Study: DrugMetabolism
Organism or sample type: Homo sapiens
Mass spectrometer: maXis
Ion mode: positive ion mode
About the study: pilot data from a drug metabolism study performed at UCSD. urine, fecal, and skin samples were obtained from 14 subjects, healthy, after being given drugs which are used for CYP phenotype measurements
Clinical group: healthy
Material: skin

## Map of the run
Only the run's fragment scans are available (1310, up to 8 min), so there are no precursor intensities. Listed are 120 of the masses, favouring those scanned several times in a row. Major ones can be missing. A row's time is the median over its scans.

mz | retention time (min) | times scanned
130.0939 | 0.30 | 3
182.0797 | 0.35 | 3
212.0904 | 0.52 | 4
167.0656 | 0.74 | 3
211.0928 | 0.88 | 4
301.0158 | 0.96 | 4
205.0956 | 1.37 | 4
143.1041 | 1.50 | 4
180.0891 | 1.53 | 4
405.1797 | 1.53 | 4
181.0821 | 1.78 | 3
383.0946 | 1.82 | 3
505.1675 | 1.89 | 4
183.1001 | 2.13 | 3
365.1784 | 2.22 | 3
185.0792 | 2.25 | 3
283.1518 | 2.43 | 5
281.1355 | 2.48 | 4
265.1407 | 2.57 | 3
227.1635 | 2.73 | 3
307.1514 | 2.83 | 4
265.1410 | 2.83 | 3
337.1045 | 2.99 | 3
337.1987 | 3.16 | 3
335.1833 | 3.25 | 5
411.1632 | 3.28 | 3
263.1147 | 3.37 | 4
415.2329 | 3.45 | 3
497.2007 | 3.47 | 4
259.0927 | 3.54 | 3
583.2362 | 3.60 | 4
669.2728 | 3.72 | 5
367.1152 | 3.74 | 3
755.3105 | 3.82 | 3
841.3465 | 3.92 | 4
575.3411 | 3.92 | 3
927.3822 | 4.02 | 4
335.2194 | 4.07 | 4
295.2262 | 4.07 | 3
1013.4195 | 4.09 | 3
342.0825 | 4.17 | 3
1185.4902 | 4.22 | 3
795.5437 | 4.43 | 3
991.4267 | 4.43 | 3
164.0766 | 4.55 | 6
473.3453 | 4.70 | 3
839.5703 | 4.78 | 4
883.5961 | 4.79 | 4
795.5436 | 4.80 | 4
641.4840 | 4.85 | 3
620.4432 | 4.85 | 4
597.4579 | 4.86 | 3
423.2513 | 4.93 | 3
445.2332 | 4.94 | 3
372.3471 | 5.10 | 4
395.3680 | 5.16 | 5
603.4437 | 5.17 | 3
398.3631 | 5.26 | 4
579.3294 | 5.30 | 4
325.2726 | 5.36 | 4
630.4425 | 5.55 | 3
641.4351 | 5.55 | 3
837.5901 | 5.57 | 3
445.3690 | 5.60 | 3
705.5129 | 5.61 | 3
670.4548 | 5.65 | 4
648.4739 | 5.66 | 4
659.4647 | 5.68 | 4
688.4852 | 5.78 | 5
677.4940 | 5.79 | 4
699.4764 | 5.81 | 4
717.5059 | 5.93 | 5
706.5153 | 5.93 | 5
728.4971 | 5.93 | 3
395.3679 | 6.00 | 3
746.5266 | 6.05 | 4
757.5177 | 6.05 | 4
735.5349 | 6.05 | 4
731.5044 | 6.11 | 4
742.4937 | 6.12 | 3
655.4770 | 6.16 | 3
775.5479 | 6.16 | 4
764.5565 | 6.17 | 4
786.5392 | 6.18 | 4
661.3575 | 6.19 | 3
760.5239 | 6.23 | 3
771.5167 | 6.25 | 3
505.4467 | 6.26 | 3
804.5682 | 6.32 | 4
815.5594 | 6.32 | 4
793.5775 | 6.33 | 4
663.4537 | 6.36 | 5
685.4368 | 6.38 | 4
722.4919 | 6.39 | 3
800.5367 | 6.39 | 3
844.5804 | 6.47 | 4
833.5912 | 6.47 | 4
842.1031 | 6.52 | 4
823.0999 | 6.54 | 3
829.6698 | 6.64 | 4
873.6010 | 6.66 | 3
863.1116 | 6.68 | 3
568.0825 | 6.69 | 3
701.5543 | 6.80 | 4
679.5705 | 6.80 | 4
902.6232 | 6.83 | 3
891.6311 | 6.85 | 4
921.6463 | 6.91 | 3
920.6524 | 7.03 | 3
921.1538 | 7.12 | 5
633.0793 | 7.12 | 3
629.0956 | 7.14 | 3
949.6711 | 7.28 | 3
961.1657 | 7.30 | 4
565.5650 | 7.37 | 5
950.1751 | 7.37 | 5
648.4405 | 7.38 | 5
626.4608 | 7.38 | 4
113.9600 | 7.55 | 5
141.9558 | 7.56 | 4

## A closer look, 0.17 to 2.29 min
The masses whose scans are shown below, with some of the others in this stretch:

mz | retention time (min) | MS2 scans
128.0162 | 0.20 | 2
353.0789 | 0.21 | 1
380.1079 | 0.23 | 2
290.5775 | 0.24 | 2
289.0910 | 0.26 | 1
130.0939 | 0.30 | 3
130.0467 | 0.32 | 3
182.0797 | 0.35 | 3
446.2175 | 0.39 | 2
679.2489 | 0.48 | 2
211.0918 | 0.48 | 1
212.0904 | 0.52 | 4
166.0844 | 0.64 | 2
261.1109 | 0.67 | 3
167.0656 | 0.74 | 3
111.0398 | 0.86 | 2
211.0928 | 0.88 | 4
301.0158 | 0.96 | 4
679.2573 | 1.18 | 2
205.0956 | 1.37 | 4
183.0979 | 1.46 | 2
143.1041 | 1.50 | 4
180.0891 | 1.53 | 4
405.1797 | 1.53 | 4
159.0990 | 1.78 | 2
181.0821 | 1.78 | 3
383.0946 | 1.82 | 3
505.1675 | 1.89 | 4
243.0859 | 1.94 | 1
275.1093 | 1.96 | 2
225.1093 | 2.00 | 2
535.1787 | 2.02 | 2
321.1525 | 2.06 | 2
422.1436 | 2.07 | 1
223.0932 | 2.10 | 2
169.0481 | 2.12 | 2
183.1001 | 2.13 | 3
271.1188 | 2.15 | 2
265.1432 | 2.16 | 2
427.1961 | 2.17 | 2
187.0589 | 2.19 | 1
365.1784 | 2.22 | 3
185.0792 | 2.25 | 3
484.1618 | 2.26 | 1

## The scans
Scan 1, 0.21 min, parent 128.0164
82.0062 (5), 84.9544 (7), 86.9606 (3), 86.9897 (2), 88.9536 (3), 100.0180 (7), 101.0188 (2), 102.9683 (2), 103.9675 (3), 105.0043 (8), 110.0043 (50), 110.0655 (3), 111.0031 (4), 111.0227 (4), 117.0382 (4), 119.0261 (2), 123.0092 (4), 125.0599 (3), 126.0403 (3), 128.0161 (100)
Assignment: Tentatively Pyrithione, On1ccccc1=S (C5H5NOS, [M+H]+). This scan alone may not settle the call. Estimated probability 0.62.
Possible structures for C5H5NOS [M+H]+ (probability): Pyrithione, On1ccccc1=S: 62%; none of these: 38%
Peaks: 86.9897 C3H3OS+; 110.0043 C5H4NS+; 128.0161 C5H6NOS+ (precursor)

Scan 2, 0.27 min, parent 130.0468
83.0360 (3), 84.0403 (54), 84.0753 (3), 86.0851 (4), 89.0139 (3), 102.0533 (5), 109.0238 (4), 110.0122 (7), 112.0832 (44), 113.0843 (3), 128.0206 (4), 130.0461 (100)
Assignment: The ion is C3H9NNaO3+. This scan alone may not settle the call. Estimated probability 0.93.
Peaks: 84.0403 C2H7NNaO+; 130.0461 C3H9NNaO3+ (precursor)

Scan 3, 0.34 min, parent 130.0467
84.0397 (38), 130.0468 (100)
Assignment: The ion is C3H9NNaO3+. This scan alone may not settle the call.

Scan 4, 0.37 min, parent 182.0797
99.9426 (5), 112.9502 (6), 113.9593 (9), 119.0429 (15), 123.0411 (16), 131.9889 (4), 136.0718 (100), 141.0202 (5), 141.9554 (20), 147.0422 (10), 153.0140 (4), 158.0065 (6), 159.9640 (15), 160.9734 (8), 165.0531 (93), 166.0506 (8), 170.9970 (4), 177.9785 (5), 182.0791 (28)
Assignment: The ion is C9H12NO3+. This scan alone may not settle the call.

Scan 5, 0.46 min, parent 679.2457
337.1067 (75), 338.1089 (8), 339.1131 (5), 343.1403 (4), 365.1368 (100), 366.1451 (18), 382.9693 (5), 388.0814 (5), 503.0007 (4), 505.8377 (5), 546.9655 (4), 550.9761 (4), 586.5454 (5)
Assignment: No confident formula. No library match.

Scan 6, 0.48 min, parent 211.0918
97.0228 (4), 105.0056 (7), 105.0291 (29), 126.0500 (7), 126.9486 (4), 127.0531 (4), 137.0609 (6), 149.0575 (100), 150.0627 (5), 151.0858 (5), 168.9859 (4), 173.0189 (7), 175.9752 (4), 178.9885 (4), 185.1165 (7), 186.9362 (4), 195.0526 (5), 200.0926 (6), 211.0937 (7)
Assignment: Tentative composition C9H16NaO4+. This scan alone may not settle the call. Estimated probability 0.77.
Peaks: 105.0291 C5H6NaO+; 211.0937 C9H16NaO4+ (precursor)

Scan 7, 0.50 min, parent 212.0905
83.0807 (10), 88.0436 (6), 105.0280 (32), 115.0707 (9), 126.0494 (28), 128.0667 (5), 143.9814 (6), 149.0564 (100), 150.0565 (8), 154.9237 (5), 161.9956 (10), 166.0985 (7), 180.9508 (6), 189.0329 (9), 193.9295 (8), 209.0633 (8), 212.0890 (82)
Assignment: Tentative composition C10H14NO4+. Some main peaks are unassigned, so the spectrum may be mixed.

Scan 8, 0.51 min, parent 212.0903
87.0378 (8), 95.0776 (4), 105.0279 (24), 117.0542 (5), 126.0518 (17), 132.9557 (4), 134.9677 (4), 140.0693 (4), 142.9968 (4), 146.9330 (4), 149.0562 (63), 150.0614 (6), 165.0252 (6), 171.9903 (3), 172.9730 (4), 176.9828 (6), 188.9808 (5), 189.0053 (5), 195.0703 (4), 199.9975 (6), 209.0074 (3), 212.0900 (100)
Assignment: C10H14NO4+; most likely C10H10O4 as [M+NH4]+. No structure assigned. Some main peaks are unassigned, so the spectrum may be mixed.

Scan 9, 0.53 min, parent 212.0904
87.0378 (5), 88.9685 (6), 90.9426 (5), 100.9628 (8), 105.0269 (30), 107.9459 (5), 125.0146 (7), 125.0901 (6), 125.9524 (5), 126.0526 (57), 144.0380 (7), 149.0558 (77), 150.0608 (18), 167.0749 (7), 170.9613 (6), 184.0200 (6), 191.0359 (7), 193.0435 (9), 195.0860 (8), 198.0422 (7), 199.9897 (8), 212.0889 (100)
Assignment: C10H14NO4+; most likely C10H10O4 as [M+NH4]+. No structure assigned. Some main peaks are unassigned, so the spectrum may be mixed.

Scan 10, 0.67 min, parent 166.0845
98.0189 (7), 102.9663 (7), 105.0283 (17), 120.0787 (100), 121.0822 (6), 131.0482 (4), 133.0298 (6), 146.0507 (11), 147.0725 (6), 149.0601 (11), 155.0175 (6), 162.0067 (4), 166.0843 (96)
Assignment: Tentatively Phenylalanine, NC(Cc1ccccc1)C(=O)O (C9H11NO2, [M+H]+). This scan alone may not settle the call. Estimated probability 0.68.
Possible structures for C9H11NO2 [M+H]+ (probability): Phenylalanine, NC(Cc1ccccc1)C(=O)O: 68%; none of these: 32%
Peaks: 120.0787 C8H10N+; 131.0482 C9H7O+; 149.0601 C9H9O2+; 166.0843 C9H12NO2+ (precursor)

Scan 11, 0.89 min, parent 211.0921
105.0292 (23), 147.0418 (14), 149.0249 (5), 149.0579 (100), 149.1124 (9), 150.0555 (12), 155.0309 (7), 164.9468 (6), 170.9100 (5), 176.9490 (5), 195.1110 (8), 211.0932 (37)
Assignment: Tentative composition C9H16NaO4+. This scan alone may not settle the call.

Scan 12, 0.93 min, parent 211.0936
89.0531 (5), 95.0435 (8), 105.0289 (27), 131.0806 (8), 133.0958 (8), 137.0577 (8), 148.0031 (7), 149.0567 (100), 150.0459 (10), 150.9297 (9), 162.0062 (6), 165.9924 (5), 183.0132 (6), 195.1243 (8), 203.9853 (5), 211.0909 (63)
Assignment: Tentative composition C9H16NaO4+. This scan alone may not settle the call. Estimated probability 0.80.
Peaks: 105.0289 C5H6NaO+; 149.0567 C7H10NaO2+; 211.0909 C9H16NaO4+ (precursor)

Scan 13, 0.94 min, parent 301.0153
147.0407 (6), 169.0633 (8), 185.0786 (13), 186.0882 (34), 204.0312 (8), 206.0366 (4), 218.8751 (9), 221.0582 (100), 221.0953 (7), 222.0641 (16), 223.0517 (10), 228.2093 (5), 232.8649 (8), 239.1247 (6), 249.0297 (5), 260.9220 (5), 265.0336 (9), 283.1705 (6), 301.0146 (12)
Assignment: Neutral losses: SO3 to 221.0582. Tentative formulas, best first: C10H10ClN4O3S+ 0.11. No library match.

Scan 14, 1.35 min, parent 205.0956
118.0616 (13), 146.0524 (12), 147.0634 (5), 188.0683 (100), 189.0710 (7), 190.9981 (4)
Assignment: C11H13N2O2+; most likely C11H12N2O2 as [M+H]+. No structure assigned. This scan alone may not settle the call. Estimated probability 0.90.
Possible structures for C11H12N2O2 [M+H]+ (probability): Tryptophan, NC(Cc1c[nH]c2ccccc12)C(=O)O: 37%; 2-(1H-indol-3-ylmethylamino)acetic acid, O=C(O)CNCc1c[nH]c2ccccc12: 18%; none of these: 45%
Peaks: 188.0683 C11H10NO2+

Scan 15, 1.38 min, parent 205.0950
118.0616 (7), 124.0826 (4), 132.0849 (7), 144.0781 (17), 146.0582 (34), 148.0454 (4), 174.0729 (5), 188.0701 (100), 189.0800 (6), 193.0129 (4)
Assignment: Likely Tryptophan, NC(Cc1c[nH]c2ccccc12)C(=O)O (C11H12N2O2, [M+H]+). This scan alone may not settle the call. Estimated probability 0.87.
Possible structures for C11H12N2O2 [M+H]+ (probability): Tryptophan, NC(Cc1c[nH]c2ccccc12)C(=O)O: 87%; none of these: 13%
Peaks: 146.0582 C9H8NO+; 188.0701 C11H10NO2+

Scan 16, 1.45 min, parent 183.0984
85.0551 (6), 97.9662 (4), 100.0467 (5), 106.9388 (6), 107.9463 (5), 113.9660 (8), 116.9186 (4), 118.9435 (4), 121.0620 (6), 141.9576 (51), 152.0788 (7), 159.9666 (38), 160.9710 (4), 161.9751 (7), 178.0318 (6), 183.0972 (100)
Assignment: Reads as inorganic or metal-containing ion. Estimated probability 0.80.

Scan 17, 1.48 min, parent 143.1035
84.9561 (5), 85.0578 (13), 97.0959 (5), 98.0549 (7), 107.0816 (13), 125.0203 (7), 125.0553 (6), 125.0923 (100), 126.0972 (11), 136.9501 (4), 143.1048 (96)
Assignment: Tentative composition C6H16NaO2+. Another ion of the same compound would help confirm this. Estimated probability 0.74.
Peaks: 125.0923 C6H14NaO+; 143.1048 C6H16NaO2+ (precursor)

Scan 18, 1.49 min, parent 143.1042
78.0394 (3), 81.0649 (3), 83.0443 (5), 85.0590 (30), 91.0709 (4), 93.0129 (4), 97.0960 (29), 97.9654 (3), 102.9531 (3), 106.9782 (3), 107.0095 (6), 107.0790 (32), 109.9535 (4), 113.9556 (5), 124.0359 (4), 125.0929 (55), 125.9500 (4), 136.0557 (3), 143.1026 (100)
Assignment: Tentative composition C6H16NaO2+. Another ion of the same compound would help confirm this.

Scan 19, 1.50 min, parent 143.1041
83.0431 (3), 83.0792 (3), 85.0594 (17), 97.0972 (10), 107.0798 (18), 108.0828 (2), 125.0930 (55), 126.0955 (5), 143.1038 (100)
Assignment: Tentative composition C6H16NaO2+. Another ion of the same compound would help confirm this. Estimated probability 0.85.
Peaks: 125.0930 C6H14NaO+; 143.1038 C6H16NaO2+ (precursor)

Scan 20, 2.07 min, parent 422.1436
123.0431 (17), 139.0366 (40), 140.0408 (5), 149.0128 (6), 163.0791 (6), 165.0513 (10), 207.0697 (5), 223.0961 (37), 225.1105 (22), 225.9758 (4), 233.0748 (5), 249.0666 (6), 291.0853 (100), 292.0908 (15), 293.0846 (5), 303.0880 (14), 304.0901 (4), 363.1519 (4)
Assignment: Tentative composition C20H24NO9+. Estimated probability 0.84.
Peaks: 123.0431 C7H7O2+; 139.0366 C7H7O3+; 223.0961 C12H15O4+; 225.1105 C12H17O4+; 291.0853 C15H15O6+; 293.0846 C11H17O9+

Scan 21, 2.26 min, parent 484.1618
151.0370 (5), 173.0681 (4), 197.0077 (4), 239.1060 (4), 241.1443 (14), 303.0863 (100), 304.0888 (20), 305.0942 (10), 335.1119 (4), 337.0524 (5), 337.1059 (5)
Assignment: Tentative formulas, best first: C25H26NO9+ 0.10. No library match.

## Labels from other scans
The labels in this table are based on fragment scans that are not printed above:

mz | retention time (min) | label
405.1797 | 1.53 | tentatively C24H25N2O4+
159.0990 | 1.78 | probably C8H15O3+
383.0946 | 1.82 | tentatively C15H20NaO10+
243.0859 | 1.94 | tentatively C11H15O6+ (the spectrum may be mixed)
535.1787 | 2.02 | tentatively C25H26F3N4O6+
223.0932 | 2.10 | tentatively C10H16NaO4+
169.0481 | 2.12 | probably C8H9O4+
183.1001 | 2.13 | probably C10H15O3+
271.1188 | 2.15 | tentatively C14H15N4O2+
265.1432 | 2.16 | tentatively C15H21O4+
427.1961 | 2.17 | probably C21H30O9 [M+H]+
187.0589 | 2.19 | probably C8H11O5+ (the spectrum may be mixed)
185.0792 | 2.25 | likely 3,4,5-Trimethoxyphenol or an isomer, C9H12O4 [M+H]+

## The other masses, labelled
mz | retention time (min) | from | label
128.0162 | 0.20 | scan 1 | tentatively Pyrithione, C5H5NOS [M+H]+
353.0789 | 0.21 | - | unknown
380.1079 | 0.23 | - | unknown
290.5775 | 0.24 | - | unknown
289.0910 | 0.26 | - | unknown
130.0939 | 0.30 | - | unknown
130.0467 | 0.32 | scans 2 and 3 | probably C3H9NNaO3+
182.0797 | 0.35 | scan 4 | probably C9H12NO3+
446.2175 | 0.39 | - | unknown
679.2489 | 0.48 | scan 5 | unknown
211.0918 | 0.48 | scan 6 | tentatively C9H16NaO4+
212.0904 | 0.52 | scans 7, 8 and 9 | probably C10H10O4 [M+NH4]+ (the spectrum may be mixed)
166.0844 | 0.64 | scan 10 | tentatively Phenylalanine, C9H11NO2 [M+H]+
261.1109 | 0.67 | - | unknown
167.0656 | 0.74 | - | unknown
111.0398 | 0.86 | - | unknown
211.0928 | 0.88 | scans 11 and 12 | tentatively C9H16NaO4+
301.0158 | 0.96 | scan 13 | unknown
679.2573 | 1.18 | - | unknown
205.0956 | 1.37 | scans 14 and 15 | likely Tryptophan, C11H12N2O2 [M+H]+
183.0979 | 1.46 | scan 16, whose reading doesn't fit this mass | unknown
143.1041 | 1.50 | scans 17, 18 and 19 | tentatively C6H16NaO2+
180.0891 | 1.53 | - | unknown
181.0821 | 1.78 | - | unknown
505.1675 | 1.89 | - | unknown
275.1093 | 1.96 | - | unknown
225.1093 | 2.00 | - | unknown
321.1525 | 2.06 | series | probably an ethoxylated polymer, one of a series 44.026 Da apart in neutral mass
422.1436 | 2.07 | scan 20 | tentatively C20H24NO9+
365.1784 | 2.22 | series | probably an ethoxylated polymer, one of a series 44.026 Da apart in neutral mass
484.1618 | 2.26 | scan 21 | unknown